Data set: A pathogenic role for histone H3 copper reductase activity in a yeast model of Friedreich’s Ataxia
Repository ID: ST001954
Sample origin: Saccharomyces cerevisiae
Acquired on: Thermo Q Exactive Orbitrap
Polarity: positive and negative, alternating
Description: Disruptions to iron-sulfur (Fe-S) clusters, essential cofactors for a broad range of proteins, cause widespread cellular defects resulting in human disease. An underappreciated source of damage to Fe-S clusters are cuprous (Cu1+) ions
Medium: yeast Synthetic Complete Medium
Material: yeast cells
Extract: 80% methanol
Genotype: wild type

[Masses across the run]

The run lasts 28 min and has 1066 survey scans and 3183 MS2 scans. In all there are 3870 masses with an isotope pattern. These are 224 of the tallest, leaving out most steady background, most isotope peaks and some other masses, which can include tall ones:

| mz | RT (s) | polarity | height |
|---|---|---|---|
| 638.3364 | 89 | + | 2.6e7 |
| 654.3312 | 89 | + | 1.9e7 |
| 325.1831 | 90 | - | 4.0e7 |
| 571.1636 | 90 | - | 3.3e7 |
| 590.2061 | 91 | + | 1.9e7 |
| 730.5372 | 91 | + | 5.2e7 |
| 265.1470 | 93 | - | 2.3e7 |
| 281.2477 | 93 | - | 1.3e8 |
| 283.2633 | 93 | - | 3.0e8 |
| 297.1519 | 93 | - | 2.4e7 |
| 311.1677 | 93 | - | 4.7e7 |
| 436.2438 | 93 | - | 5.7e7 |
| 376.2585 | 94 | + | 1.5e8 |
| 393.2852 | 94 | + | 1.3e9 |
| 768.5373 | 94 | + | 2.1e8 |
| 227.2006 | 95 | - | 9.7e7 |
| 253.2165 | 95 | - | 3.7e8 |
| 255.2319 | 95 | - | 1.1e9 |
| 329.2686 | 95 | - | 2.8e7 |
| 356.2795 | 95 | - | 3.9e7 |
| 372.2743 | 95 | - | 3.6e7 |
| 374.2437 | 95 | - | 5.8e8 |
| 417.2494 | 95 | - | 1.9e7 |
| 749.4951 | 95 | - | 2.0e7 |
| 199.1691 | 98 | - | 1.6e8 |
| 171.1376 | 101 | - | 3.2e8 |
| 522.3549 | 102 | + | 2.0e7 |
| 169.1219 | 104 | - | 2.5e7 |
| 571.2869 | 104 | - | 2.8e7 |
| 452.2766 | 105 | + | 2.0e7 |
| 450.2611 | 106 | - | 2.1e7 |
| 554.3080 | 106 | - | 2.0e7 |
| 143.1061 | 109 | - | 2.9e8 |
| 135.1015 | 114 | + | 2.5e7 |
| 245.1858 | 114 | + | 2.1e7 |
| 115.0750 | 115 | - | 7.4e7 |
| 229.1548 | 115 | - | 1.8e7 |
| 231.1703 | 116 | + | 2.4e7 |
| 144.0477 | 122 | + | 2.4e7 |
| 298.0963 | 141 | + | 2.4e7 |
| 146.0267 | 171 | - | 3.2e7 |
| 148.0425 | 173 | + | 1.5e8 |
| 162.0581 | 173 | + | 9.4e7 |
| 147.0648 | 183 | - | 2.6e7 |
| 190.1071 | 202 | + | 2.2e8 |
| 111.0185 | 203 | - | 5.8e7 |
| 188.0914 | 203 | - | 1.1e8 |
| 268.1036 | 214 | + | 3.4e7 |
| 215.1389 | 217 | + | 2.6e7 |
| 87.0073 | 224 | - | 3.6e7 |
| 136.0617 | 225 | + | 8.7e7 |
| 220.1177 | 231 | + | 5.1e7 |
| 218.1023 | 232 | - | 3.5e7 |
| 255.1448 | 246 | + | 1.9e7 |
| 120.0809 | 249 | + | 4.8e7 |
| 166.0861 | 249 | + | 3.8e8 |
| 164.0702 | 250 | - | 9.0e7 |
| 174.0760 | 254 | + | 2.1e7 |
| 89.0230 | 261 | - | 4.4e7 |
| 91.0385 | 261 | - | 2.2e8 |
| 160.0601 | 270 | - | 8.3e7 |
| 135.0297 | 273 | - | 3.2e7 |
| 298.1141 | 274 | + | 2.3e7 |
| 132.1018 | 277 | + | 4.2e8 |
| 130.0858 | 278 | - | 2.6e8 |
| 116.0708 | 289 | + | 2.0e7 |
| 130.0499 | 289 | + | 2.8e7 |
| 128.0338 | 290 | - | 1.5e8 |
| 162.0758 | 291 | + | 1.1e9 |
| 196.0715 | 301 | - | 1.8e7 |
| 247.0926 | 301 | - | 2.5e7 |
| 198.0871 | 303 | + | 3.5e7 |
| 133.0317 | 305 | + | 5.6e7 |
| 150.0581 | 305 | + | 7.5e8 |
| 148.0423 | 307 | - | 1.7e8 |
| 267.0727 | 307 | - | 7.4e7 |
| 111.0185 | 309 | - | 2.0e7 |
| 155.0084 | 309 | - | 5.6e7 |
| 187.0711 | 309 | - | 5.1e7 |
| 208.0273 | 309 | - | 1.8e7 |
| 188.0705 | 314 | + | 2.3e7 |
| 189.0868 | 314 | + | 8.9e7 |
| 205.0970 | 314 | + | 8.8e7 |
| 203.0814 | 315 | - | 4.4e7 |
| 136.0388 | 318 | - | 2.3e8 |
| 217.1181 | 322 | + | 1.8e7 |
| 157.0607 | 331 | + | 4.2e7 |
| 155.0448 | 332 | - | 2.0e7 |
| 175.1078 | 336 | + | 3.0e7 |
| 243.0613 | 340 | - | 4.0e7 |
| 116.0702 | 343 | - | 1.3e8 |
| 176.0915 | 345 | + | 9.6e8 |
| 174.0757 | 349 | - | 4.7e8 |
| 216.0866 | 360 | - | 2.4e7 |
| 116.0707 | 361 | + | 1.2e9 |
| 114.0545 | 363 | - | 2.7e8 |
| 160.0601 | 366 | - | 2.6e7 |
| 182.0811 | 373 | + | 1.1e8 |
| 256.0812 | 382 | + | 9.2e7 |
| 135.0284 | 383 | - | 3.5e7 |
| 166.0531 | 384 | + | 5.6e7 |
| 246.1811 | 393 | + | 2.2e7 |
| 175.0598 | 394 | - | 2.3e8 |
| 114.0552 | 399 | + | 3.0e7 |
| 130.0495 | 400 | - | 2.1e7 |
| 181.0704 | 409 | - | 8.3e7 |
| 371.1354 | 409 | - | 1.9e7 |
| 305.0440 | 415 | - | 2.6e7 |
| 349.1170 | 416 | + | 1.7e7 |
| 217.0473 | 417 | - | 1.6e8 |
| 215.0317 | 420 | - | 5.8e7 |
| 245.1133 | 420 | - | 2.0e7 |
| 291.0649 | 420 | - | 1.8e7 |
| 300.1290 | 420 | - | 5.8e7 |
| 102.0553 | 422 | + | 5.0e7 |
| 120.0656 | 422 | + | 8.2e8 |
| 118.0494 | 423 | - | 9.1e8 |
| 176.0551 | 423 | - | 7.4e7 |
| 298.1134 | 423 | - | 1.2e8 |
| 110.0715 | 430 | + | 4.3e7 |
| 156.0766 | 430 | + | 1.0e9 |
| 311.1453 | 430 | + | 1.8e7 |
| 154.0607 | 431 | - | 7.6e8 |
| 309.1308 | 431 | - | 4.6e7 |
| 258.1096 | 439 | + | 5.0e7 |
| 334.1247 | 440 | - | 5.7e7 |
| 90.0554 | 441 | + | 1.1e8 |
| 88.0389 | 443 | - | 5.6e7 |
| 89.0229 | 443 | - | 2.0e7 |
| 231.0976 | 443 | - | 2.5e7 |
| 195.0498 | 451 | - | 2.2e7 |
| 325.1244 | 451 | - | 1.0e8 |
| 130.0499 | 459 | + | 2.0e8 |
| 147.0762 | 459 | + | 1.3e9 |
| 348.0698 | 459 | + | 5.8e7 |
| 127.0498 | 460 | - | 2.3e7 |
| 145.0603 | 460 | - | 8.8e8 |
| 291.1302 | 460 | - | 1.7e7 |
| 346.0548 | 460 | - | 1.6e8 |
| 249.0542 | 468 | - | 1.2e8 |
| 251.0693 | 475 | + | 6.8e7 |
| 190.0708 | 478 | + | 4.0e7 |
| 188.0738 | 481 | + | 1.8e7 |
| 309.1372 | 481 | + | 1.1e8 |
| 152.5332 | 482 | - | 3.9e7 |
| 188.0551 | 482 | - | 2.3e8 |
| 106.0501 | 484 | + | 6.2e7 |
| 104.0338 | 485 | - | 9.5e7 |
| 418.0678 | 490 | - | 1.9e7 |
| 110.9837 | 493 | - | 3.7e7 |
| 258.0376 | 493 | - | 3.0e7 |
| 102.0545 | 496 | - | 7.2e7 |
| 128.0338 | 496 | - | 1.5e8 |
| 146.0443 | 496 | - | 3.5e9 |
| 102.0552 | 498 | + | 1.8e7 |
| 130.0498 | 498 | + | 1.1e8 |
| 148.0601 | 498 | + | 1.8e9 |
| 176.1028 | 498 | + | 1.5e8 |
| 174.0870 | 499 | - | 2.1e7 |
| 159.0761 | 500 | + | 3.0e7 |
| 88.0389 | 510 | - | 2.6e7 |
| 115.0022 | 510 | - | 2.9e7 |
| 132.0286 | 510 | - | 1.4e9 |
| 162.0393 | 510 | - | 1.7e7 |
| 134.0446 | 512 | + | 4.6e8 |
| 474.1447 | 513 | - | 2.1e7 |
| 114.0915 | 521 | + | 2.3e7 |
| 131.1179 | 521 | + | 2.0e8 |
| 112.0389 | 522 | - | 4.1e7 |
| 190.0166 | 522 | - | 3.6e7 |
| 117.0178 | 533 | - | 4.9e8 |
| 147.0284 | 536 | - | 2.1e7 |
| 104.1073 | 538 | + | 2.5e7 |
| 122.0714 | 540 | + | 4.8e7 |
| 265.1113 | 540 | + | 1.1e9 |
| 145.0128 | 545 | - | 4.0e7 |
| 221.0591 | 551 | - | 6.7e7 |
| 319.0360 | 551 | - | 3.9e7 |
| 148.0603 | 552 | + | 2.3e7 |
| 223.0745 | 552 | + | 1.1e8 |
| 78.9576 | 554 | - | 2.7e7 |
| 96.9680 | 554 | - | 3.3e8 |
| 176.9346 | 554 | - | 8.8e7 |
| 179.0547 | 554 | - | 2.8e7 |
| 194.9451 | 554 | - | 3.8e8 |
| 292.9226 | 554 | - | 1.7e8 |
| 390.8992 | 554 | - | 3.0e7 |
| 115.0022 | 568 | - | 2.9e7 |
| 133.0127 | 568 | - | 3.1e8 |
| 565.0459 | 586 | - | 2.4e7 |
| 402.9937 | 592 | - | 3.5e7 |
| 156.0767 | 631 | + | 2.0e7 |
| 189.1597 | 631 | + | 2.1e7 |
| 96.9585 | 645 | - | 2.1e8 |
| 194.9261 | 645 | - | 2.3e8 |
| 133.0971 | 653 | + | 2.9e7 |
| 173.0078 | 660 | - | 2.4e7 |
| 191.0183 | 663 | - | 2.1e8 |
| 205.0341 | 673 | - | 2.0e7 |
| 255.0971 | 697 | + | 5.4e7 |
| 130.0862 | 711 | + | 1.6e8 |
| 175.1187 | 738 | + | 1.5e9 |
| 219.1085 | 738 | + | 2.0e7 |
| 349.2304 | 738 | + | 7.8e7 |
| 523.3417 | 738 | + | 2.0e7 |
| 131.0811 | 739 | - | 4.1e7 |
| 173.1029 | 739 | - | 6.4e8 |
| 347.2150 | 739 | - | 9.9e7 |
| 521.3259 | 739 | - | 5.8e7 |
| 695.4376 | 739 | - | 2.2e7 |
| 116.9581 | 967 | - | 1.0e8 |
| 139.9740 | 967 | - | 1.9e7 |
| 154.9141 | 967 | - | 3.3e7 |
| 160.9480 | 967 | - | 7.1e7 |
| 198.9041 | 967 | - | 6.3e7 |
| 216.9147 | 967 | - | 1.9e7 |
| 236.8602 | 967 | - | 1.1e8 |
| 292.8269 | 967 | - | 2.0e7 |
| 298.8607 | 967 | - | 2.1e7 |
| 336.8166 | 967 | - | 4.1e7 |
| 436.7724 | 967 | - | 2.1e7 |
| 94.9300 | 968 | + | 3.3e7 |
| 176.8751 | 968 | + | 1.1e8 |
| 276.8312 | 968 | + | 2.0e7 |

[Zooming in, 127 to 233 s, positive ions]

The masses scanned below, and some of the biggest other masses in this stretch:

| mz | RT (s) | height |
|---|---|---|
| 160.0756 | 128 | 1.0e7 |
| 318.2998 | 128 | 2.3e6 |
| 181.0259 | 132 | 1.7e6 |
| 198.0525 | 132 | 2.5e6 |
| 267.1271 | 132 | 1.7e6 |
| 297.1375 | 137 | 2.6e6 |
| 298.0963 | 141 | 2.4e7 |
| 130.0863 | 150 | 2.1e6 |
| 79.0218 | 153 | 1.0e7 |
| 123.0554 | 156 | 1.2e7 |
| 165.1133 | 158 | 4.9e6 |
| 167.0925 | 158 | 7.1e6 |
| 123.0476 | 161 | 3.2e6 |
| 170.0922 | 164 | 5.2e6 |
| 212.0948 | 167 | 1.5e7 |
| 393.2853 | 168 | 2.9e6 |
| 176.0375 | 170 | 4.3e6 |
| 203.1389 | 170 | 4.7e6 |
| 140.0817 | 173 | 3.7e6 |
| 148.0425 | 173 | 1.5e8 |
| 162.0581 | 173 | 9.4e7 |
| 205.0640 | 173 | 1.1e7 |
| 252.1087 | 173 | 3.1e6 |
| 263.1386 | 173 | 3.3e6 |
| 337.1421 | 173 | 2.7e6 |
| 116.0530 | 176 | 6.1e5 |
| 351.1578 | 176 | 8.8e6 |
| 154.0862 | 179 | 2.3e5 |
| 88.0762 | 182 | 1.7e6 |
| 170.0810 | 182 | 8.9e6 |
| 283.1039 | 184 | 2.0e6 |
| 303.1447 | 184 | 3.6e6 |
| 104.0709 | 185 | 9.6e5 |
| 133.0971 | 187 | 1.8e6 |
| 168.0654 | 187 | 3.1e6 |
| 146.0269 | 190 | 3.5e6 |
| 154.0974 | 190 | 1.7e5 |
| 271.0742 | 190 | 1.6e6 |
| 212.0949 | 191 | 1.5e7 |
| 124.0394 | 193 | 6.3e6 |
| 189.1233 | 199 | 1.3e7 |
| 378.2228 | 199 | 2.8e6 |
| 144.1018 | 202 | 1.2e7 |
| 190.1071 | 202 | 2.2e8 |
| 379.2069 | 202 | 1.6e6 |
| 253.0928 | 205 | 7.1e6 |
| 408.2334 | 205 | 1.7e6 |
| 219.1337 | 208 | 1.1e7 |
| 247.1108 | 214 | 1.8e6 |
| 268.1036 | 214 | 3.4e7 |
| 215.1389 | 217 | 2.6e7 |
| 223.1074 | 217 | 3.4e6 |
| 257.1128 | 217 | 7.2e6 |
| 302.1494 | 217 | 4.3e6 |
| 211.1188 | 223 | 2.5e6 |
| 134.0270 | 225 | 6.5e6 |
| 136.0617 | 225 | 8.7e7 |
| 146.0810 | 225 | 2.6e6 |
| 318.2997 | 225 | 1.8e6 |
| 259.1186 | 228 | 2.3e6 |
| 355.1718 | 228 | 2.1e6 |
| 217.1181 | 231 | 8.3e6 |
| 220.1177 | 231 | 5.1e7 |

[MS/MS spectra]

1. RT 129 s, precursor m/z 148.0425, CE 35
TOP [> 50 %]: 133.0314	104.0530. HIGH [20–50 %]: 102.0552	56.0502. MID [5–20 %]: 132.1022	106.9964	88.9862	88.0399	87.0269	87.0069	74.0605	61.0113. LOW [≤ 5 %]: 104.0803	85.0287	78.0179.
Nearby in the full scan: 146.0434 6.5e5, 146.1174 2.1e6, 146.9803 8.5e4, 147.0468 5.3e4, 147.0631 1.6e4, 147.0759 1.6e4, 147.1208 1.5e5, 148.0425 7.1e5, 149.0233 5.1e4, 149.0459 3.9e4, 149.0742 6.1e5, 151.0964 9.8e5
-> Best ion formula, uncertain: C5H10NO2S+. Estimated probability 0.66.

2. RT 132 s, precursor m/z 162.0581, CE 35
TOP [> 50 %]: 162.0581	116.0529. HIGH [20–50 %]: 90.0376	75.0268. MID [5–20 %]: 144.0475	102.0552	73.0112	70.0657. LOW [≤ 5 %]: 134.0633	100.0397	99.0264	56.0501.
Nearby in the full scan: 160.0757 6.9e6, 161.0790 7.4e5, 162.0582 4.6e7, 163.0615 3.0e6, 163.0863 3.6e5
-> Composition C6H12NO2S+; not identified further. Estimated probability 0.99.
Structure candidates for C6H11NO2S [M+H]+, most likely first: 2-methyl-1,3-thiazinane-4-carboxylic acid, CC1NC(C(=O)O)CCS1 0.07; 2-(ethenylamino)-4-sulfanylbutanoic acid, C=CNC(CCS)C(=O)O 0.06; O=C1SCCC1NCCO (in silico) 0.05; other 0.82

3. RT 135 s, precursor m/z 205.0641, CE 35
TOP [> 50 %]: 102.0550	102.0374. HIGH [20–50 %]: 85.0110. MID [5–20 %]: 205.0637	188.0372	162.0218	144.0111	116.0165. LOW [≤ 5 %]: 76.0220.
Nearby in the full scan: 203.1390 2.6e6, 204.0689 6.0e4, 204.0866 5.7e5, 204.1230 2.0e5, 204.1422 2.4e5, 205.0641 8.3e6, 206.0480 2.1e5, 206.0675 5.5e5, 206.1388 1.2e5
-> Peaks explained: 188.0372 C7H10NO3S+, 162.0218 C5H8NO3S+, 116.0165 C4H6NOS+, 102.0550 C4H8NO2+, 102.0374 C4H8NS+, 85.0110 C4H5S+. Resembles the [M+H]+ spectrum of Cys-gly (NC(CS)C(=O)NCC(=O)O, m/z 179.0485); the precursor differs by +C2H2. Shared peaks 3, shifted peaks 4. Likely C7H12N2O3S, observed as [M+H]+. Reads as C2H2 more (two carbons and a double bond). The scaffold is a hypothesis.

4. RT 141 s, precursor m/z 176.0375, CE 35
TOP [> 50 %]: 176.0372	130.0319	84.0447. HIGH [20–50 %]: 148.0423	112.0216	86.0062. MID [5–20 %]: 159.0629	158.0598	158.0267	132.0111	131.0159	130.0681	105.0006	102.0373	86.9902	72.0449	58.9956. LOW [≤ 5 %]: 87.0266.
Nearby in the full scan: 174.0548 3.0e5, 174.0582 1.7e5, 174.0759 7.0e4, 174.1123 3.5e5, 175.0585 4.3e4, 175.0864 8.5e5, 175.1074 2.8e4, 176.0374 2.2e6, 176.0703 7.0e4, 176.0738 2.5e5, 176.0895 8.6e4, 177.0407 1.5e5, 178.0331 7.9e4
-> Assigned product ions: 148.0423 C5H10NO2S+, 130.0319 C5H8NOS+, 112.0216 C5H6NS+, 84.0447 C4H6NO+. Composition C6H10NO3S+; not identified further. Estimated probability 1.00.

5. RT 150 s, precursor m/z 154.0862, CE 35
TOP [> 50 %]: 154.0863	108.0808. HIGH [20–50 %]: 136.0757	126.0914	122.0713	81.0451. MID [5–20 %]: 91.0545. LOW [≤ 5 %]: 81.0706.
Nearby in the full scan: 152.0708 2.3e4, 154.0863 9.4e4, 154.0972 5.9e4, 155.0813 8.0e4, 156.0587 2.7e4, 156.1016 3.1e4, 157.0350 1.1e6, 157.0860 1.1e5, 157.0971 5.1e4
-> Composition C8H12NO2+; not identified further. Estimated probability 1.00.

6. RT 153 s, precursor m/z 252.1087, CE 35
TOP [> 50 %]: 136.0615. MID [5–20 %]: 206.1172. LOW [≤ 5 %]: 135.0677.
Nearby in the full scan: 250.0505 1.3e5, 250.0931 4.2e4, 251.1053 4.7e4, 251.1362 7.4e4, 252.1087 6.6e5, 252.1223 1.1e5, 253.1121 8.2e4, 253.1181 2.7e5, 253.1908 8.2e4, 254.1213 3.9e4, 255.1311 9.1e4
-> [M+H]+ of C10H13N5O3; best candidate, uncertain: Deoxyadenosine, Nc1ncnc2c1ncn2C1CC(O)C(CO)O1. A better scan would help confirm this. Estimated probability 0.52.
Structure candidates for C10H13N5O3 [M+H]+, most likely first: Deoxyadenosine, Nc1ncnc2c1ncn2C1CC(O)C(CO)O1 0.52; 5'-deoxyadenosine, CC1OC(n2cnc3c(N)ncnc32)C(O)C1O 0.05; other 0.43

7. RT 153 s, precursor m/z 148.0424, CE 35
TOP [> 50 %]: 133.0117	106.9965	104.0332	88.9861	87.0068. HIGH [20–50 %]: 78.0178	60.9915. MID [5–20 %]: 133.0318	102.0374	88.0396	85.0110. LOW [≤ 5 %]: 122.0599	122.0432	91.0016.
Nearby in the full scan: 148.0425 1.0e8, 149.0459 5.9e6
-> Fragments with one fitting formula: 88.0396 C3H6NO2+.

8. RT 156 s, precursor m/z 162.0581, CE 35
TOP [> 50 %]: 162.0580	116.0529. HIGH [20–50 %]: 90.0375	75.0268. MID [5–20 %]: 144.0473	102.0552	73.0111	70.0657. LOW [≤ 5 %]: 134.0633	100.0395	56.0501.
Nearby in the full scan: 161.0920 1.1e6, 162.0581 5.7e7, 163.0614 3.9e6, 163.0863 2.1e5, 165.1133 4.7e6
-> Composition C6H12NO2S+; not identified further. Estimated probability 0.99.
Structure candidates for C6H11NO2S [M+H]+, most likely first: 2-methyl-1,3-thiazinane-4-carboxylic acid, CC1NC(C(=O)O)CCS1 0.07; 2-(ethenylamino)-4-sulfanylbutanoic acid, C=CNC(CCS)C(=O)O 0.06; O=C1SCCC1NCCO (in silico) 0.05; other 0.82

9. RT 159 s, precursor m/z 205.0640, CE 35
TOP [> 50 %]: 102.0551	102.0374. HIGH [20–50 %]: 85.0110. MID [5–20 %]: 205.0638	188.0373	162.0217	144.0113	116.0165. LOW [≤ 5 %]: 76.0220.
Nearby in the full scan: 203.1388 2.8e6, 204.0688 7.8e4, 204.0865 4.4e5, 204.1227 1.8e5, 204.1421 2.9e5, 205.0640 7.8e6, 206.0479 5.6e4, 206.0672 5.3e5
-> Assigned product ions: 102.0551 C4H8NO2+, 102.0374 C4H8NS+. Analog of Cys-gly (NC(CS)C(=O)NCC(=O)O); mass difference +26.0157, +C2H2. (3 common, 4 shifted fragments) Likely C7H12N2O3S, observed as [M+H]+. Probably C2H2 more (two carbons and a double bond); the site is not known. The link is tentative.

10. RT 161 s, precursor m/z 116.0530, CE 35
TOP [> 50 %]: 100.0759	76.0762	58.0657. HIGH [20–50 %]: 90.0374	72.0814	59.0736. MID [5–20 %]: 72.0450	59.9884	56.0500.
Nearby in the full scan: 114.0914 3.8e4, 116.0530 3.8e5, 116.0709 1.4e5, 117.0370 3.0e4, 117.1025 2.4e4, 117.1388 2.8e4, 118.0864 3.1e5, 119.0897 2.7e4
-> This mass peaks at the same time as that of scan 2, which has this ion among its fragments, so it may be a piece formed before the scan. From this scan alone: Fragments with one fitting formula: 58.0657 C3H8N+, 56.0500 C3H6N+.

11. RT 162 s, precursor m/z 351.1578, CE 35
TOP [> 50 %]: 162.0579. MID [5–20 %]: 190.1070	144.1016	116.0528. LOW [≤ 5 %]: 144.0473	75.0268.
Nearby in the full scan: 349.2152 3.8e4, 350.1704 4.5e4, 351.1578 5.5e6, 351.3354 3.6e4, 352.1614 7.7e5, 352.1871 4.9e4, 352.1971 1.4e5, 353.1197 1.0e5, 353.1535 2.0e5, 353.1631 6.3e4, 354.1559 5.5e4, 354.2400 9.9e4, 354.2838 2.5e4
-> Tentative formulas, best first: C14H27N2O6S+, score 0.47.

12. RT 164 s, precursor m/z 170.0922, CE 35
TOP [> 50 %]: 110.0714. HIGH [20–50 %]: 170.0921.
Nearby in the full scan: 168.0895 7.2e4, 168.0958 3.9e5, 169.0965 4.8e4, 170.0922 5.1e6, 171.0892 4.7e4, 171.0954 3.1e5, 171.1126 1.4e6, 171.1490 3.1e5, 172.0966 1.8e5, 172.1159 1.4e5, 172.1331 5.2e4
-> Mass differences fit C2H4O2 to 110.0714. [M+H]+ of C7H11N3O2, probably Histidine methyl ester, COC(=O)C(N)Cc1c[nH]cn1. Estimated probability 0.74.
Structure candidates for C7H11N3O2 [M+H]+, most likely first: Histidine methyl ester, COC(=O)C(N)Cc1c[nH]cn1 0.74; other 0.26

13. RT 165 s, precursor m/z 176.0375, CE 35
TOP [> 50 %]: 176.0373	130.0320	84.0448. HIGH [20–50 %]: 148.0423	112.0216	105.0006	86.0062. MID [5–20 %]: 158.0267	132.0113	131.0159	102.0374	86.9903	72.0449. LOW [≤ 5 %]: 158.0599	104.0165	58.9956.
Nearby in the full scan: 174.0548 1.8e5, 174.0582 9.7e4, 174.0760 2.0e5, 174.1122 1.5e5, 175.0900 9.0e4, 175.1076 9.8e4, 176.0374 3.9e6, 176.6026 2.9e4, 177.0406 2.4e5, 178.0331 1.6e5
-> Composition C6H10NO3S+; not identified further. Estimated probability 1.00.

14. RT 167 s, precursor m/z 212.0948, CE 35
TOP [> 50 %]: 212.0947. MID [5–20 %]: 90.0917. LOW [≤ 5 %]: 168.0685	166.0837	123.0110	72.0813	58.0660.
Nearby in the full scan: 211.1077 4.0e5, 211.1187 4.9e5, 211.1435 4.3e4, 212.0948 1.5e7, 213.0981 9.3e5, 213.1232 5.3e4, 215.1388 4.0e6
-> Composition C7H18NO4S+; not identified further. Estimated probability 1.00.

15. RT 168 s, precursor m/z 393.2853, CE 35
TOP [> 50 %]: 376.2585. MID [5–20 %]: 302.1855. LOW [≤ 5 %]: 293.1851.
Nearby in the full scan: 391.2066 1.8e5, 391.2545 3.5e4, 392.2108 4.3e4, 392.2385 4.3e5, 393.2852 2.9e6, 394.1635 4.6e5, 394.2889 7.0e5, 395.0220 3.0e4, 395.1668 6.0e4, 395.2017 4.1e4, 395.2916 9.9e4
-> Mass differences fit NH3 to 376.2585. [M+NH4]+ of C21H33N3O3; a weak lead is CC(C)(C)C(=O)Nc1cc(NC(=O)C(C)(C)C)cc(NC(=O)C(C)(C)C)c1 or something close to it. Estimated probability 0.51.
Structure candidates for C21H33N3O3 [M+NH4]+, most likely first: CC(C)(C)C(=O)Nc1cc(NC(=O)C(C)(C)C)cc(NC(=O)C(C)(C)C)c1 0.38; N-[3,5-bis(2-methylbutanoylamino)phenyl]-2-methylbutanamide, CCC(C)C(=O)Nc1cc(NC(=O)C(C)CC)cc(NC(=O)C(C)CC)c1 0.05; other 0.57

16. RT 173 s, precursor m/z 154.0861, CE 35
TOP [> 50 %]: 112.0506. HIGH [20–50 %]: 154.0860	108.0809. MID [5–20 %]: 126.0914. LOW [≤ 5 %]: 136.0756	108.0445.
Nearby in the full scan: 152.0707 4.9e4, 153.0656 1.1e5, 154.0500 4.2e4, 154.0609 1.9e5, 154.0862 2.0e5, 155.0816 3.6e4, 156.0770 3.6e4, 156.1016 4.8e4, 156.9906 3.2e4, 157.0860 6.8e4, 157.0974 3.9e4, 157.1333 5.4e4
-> Composition C8H12NO2+; not identified further. Estimated probability 0.94.

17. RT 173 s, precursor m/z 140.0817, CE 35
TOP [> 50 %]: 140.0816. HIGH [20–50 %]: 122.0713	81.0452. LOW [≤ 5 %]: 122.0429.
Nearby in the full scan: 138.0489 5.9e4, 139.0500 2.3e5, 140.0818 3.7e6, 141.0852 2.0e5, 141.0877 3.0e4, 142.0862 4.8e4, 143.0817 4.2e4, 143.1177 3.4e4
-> Peaks explained: 122.0713 C6H8N3+, 81.0452 C4H5N2+. Ion C6H10N3O+, likely [M+H]+ of C6H9N3O; structure open. Estimated probability 0.97.
Structure candidates for C6H9N3O [M+H]+, most likely first: 4-Amino-5-hydroxymethyl-2-methylpyrimidine, Cc1ncc(CO)c(=N)[nH]1 0.18; histidinal, NC(C=O)Cc1c[nH]cn1 0.03; other 0.79

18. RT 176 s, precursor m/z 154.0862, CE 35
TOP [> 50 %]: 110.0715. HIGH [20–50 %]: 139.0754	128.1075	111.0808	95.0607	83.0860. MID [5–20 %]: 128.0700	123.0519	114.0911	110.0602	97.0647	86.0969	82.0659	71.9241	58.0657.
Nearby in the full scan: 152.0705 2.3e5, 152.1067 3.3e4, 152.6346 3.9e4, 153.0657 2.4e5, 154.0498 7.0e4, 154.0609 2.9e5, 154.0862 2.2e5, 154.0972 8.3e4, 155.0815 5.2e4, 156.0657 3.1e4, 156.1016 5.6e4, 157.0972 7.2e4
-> Mass differences fit HNCO to 111.0808. Best ion formula, uncertain: C8H12NO2+. Estimated probability 0.82. The spectrum may be mixed.

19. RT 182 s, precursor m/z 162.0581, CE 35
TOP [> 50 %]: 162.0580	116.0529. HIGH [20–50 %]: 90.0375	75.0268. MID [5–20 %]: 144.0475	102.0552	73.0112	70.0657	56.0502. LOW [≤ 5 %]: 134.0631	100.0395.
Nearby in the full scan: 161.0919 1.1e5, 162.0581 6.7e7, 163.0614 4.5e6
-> Composition C6H12NO2S+; not identified further. Estimated probability 0.99.
Structure candidates for C6H11NO2S [M+H]+, most likely first: 2-methyl-1,3-thiazinane-4-carboxylic acid, CC1NC(C(=O)O)CCS1 0.07; 2-(ethenylamino)-4-sulfanylbutanoic acid, C=CNC(CCS)C(=O)O 0.06; O=C1SCCC1NCCO (in silico) 0.05; other 0.82

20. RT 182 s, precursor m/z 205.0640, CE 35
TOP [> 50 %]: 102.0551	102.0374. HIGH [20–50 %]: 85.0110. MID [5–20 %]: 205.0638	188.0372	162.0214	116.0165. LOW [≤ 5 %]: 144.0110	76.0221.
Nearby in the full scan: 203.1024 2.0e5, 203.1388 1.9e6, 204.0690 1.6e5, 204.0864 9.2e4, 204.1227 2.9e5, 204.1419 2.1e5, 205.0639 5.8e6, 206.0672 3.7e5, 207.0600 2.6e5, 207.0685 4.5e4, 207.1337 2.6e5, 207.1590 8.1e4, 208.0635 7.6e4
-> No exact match. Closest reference: Cys-gly, NC(CS)C(=O)NCC(=O)O ([M+H]+ 179.0485), shifted by +26.0157 (+C2H2). 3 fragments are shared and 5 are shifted. So [M+H]+ of C7H12N2O3S. Likely change: C2H2 more (two carbons and a double bond). The scaffold is a hypothesis.

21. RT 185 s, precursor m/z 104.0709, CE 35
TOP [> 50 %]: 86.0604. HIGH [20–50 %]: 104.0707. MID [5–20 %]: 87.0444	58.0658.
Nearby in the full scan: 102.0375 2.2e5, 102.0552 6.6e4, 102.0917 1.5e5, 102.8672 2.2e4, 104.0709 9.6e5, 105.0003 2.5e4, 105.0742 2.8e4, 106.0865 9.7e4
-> Mass differences fit H2O to 86.0604. [M+H]+ of C4H9NO2; a weak lead is 3-aminoisobutanoic acid, CC(CN)C(=O)O or something close to it. Estimated probability 0.69.
Structure candidates for C4H9NO2 [M+H]+, most likely first: 3-aminoisobutanoic acid, CC(CN)C(=O)O 0.40; other 0.60

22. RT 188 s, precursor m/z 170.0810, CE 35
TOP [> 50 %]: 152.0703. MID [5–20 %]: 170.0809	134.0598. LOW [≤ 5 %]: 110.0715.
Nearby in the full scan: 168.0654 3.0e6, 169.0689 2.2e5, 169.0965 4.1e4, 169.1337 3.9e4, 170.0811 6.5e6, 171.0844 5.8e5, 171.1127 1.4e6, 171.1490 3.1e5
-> [M+H]+ of C8H11NO3: pyridoxine, Cc1ncc(CO)c(CO)c1O. Estimated probability 0.90.
Structure candidates for C8H11NO3 [M+H]+, most likely first: pyridoxine, Cc1ncc(CO)c(CO)c1O 0.90; other 0.10

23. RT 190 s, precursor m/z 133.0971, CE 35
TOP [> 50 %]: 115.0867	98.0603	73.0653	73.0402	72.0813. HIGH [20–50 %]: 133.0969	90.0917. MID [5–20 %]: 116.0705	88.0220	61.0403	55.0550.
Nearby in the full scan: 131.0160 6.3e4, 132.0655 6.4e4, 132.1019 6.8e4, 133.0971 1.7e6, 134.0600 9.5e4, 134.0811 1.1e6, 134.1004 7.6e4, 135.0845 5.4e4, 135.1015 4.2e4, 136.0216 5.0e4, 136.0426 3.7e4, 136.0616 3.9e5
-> Assigned ions: 115.0867 C5H11N2O+, 98.0603 C5H8NO+, 90.0917 C4H12NO+, 73.0653 C4H9O+, 73.0402 C2H5N2O+, 72.0813 C4H10N+. Ion C5H13N2O2+, likely [M+H]+ of C5H12N2O2; structure open. Estimated probability 0.98. Class: Carboximidic acids and derivatives.
Structure candidates for C5H12N2O2 [M+H]+, most likely first: 4-hydroxybutylurea, NC(=O)NCCCCO (in silico) 0.19; other 0.81

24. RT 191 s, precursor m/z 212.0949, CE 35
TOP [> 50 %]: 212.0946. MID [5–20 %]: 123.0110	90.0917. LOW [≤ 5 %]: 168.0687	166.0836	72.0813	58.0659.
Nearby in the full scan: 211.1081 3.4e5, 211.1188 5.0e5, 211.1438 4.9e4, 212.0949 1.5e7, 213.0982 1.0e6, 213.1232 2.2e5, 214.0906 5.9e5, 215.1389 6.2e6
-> Peaks explained: 123.0110 C3H7O3S+, 90.0917 C4H12NO+. Composition C7H18NO4S+; not identified further. Estimated probability 1.00.

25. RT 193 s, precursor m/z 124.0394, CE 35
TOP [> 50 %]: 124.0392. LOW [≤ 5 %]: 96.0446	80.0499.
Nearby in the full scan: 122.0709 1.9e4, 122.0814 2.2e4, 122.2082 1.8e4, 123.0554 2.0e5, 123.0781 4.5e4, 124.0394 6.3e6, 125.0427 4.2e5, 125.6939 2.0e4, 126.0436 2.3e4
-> Mass differences fit CO to 96.0446, CO2 to 80.0499. [M+H]+ of C6H5NO2, probably nicotinic acid, O=C(O)c1cccnc1. Estimated probability 0.76.
Structure candidates for C6H5NO2 [M+H]+, most likely first: nicotinic acid, O=C(O)c1cccnc1 0.76; Isonicotinic acid, O=C(O)c1ccncc1 0.10; other 0.14

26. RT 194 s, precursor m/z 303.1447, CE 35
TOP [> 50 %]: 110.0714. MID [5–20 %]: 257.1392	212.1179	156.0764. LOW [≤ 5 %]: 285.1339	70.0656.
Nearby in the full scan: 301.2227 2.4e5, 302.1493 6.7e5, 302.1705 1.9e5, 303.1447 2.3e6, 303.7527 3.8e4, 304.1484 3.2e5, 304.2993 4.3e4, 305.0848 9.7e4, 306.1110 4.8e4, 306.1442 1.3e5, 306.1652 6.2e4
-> Ion C15H19N4O3+, likely [M+H]+ of C15H18N4O3; structure open. Estimated probability 1.00.
Structure candidates for C15H18N4O3 [M+H]+, most likely first: Histidinyl-Phenylalanine, NC(Cc1cnc[nH]1)C(=O)NC(Cc1ccccc1)C(=O)O 0.19; Phe-his, NC(Cc1ccccc1)C(=O)NC(Cc1cnc[nH]1)C(=O)O 0.04; other 0.77

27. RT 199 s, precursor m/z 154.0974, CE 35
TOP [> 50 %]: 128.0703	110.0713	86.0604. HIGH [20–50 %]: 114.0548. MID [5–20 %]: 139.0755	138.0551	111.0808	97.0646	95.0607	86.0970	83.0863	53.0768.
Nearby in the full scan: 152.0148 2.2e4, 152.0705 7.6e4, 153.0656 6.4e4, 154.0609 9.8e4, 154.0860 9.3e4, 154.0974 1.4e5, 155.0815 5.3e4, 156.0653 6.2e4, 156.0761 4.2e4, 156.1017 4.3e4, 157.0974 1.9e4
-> Best ion formula, uncertain: C7H12N3O+. Estimated probability 0.82. The spectrum may be mixed.

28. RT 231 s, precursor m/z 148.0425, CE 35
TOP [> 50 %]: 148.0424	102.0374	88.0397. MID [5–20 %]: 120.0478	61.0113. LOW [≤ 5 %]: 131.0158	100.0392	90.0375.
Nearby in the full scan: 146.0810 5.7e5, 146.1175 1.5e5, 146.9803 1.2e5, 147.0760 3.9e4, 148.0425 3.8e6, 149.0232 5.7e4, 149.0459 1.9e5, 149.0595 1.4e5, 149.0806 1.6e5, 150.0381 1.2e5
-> Assigned ions: 120.0478 C4H10NOS+, 102.0374 C4H8NS+, 88.0397 C3H6NO2+, 61.0113 C2H5S+. Composition C5H10NO2S+; not identified further. Estimated probability 1.00. Class: Carboxylic acids and derivatives.

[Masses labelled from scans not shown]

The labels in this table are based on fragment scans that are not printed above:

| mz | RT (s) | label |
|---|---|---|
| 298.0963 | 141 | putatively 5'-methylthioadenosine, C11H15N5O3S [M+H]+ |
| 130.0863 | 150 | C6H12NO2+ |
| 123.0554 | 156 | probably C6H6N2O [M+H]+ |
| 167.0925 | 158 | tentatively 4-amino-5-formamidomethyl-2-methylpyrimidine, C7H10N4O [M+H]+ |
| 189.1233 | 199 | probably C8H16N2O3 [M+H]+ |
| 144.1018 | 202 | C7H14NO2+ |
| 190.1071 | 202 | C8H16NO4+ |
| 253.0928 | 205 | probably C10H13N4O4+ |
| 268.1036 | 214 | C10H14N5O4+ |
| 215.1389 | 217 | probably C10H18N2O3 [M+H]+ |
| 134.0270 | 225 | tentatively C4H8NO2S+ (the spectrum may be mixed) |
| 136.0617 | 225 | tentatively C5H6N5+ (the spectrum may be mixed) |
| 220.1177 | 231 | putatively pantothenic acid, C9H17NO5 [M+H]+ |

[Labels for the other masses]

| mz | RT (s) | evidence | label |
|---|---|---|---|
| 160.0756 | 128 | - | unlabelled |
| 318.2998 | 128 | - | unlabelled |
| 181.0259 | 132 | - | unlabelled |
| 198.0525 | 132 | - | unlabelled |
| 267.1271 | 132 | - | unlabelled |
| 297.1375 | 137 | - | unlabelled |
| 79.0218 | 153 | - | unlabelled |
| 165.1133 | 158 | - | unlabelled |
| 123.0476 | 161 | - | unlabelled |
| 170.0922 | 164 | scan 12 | likely Histidine methyl ester, C7H11N3O2 [M+H]+ |
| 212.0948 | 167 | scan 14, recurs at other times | C7H18NO4S+ (perhaps background, or a peak's tail) |
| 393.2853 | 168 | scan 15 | tentatively CC(C)(C)C(=O)Nc1cc(NC(=O)C(C)(C)C)cc(NC(=O)C(C)(C)C)c1 or an isomer, C21H33N3O3 [M+NH4]+, usually a lab contaminant |
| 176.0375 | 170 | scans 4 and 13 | C6H10NO3S+ |
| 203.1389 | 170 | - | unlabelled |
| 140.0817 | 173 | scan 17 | probably C6H9N3O [M+H]+ |
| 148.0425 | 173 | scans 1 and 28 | tentatively C5H10NO2S+ |
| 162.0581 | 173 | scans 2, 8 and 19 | C6H12NO2S+ |
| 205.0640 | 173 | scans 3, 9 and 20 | probably C7H12N2O3S [M+H]+ |
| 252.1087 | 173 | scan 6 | tentatively Deoxyadenosine, C10H13N5O3 [M+H]+ |
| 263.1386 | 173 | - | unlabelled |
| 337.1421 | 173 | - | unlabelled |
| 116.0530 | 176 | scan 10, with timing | probably an in-source fragment of the molecule that gives 162.0581 (C6H12NO2S+) |
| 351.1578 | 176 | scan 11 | unlabelled |
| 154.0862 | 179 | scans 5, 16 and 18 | C8H12NO2+ |
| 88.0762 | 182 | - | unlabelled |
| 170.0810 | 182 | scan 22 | pyridoxine, C8H11NO3 [M+H]+ |
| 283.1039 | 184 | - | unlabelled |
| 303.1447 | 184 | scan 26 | probably C15H18N4O3 [M+H]+ |
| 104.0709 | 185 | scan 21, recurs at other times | tentatively 3-aminoisobutanoic acid or an isomer, C4H9NO2 [M+H]+ (perhaps background, or a peak's tail) |
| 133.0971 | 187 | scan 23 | probably C5H12N2O2 [M+H]+ |
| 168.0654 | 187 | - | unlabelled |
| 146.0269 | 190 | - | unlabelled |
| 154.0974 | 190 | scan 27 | tentatively C7H12N3O+ (the spectrum may be mixed) |
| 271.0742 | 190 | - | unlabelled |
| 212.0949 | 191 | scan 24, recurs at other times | C7H18NO4S+ (perhaps background, or a peak's tail) |
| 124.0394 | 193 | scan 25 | likely nicotinic acid, C6H5NO2 [M+H]+ |
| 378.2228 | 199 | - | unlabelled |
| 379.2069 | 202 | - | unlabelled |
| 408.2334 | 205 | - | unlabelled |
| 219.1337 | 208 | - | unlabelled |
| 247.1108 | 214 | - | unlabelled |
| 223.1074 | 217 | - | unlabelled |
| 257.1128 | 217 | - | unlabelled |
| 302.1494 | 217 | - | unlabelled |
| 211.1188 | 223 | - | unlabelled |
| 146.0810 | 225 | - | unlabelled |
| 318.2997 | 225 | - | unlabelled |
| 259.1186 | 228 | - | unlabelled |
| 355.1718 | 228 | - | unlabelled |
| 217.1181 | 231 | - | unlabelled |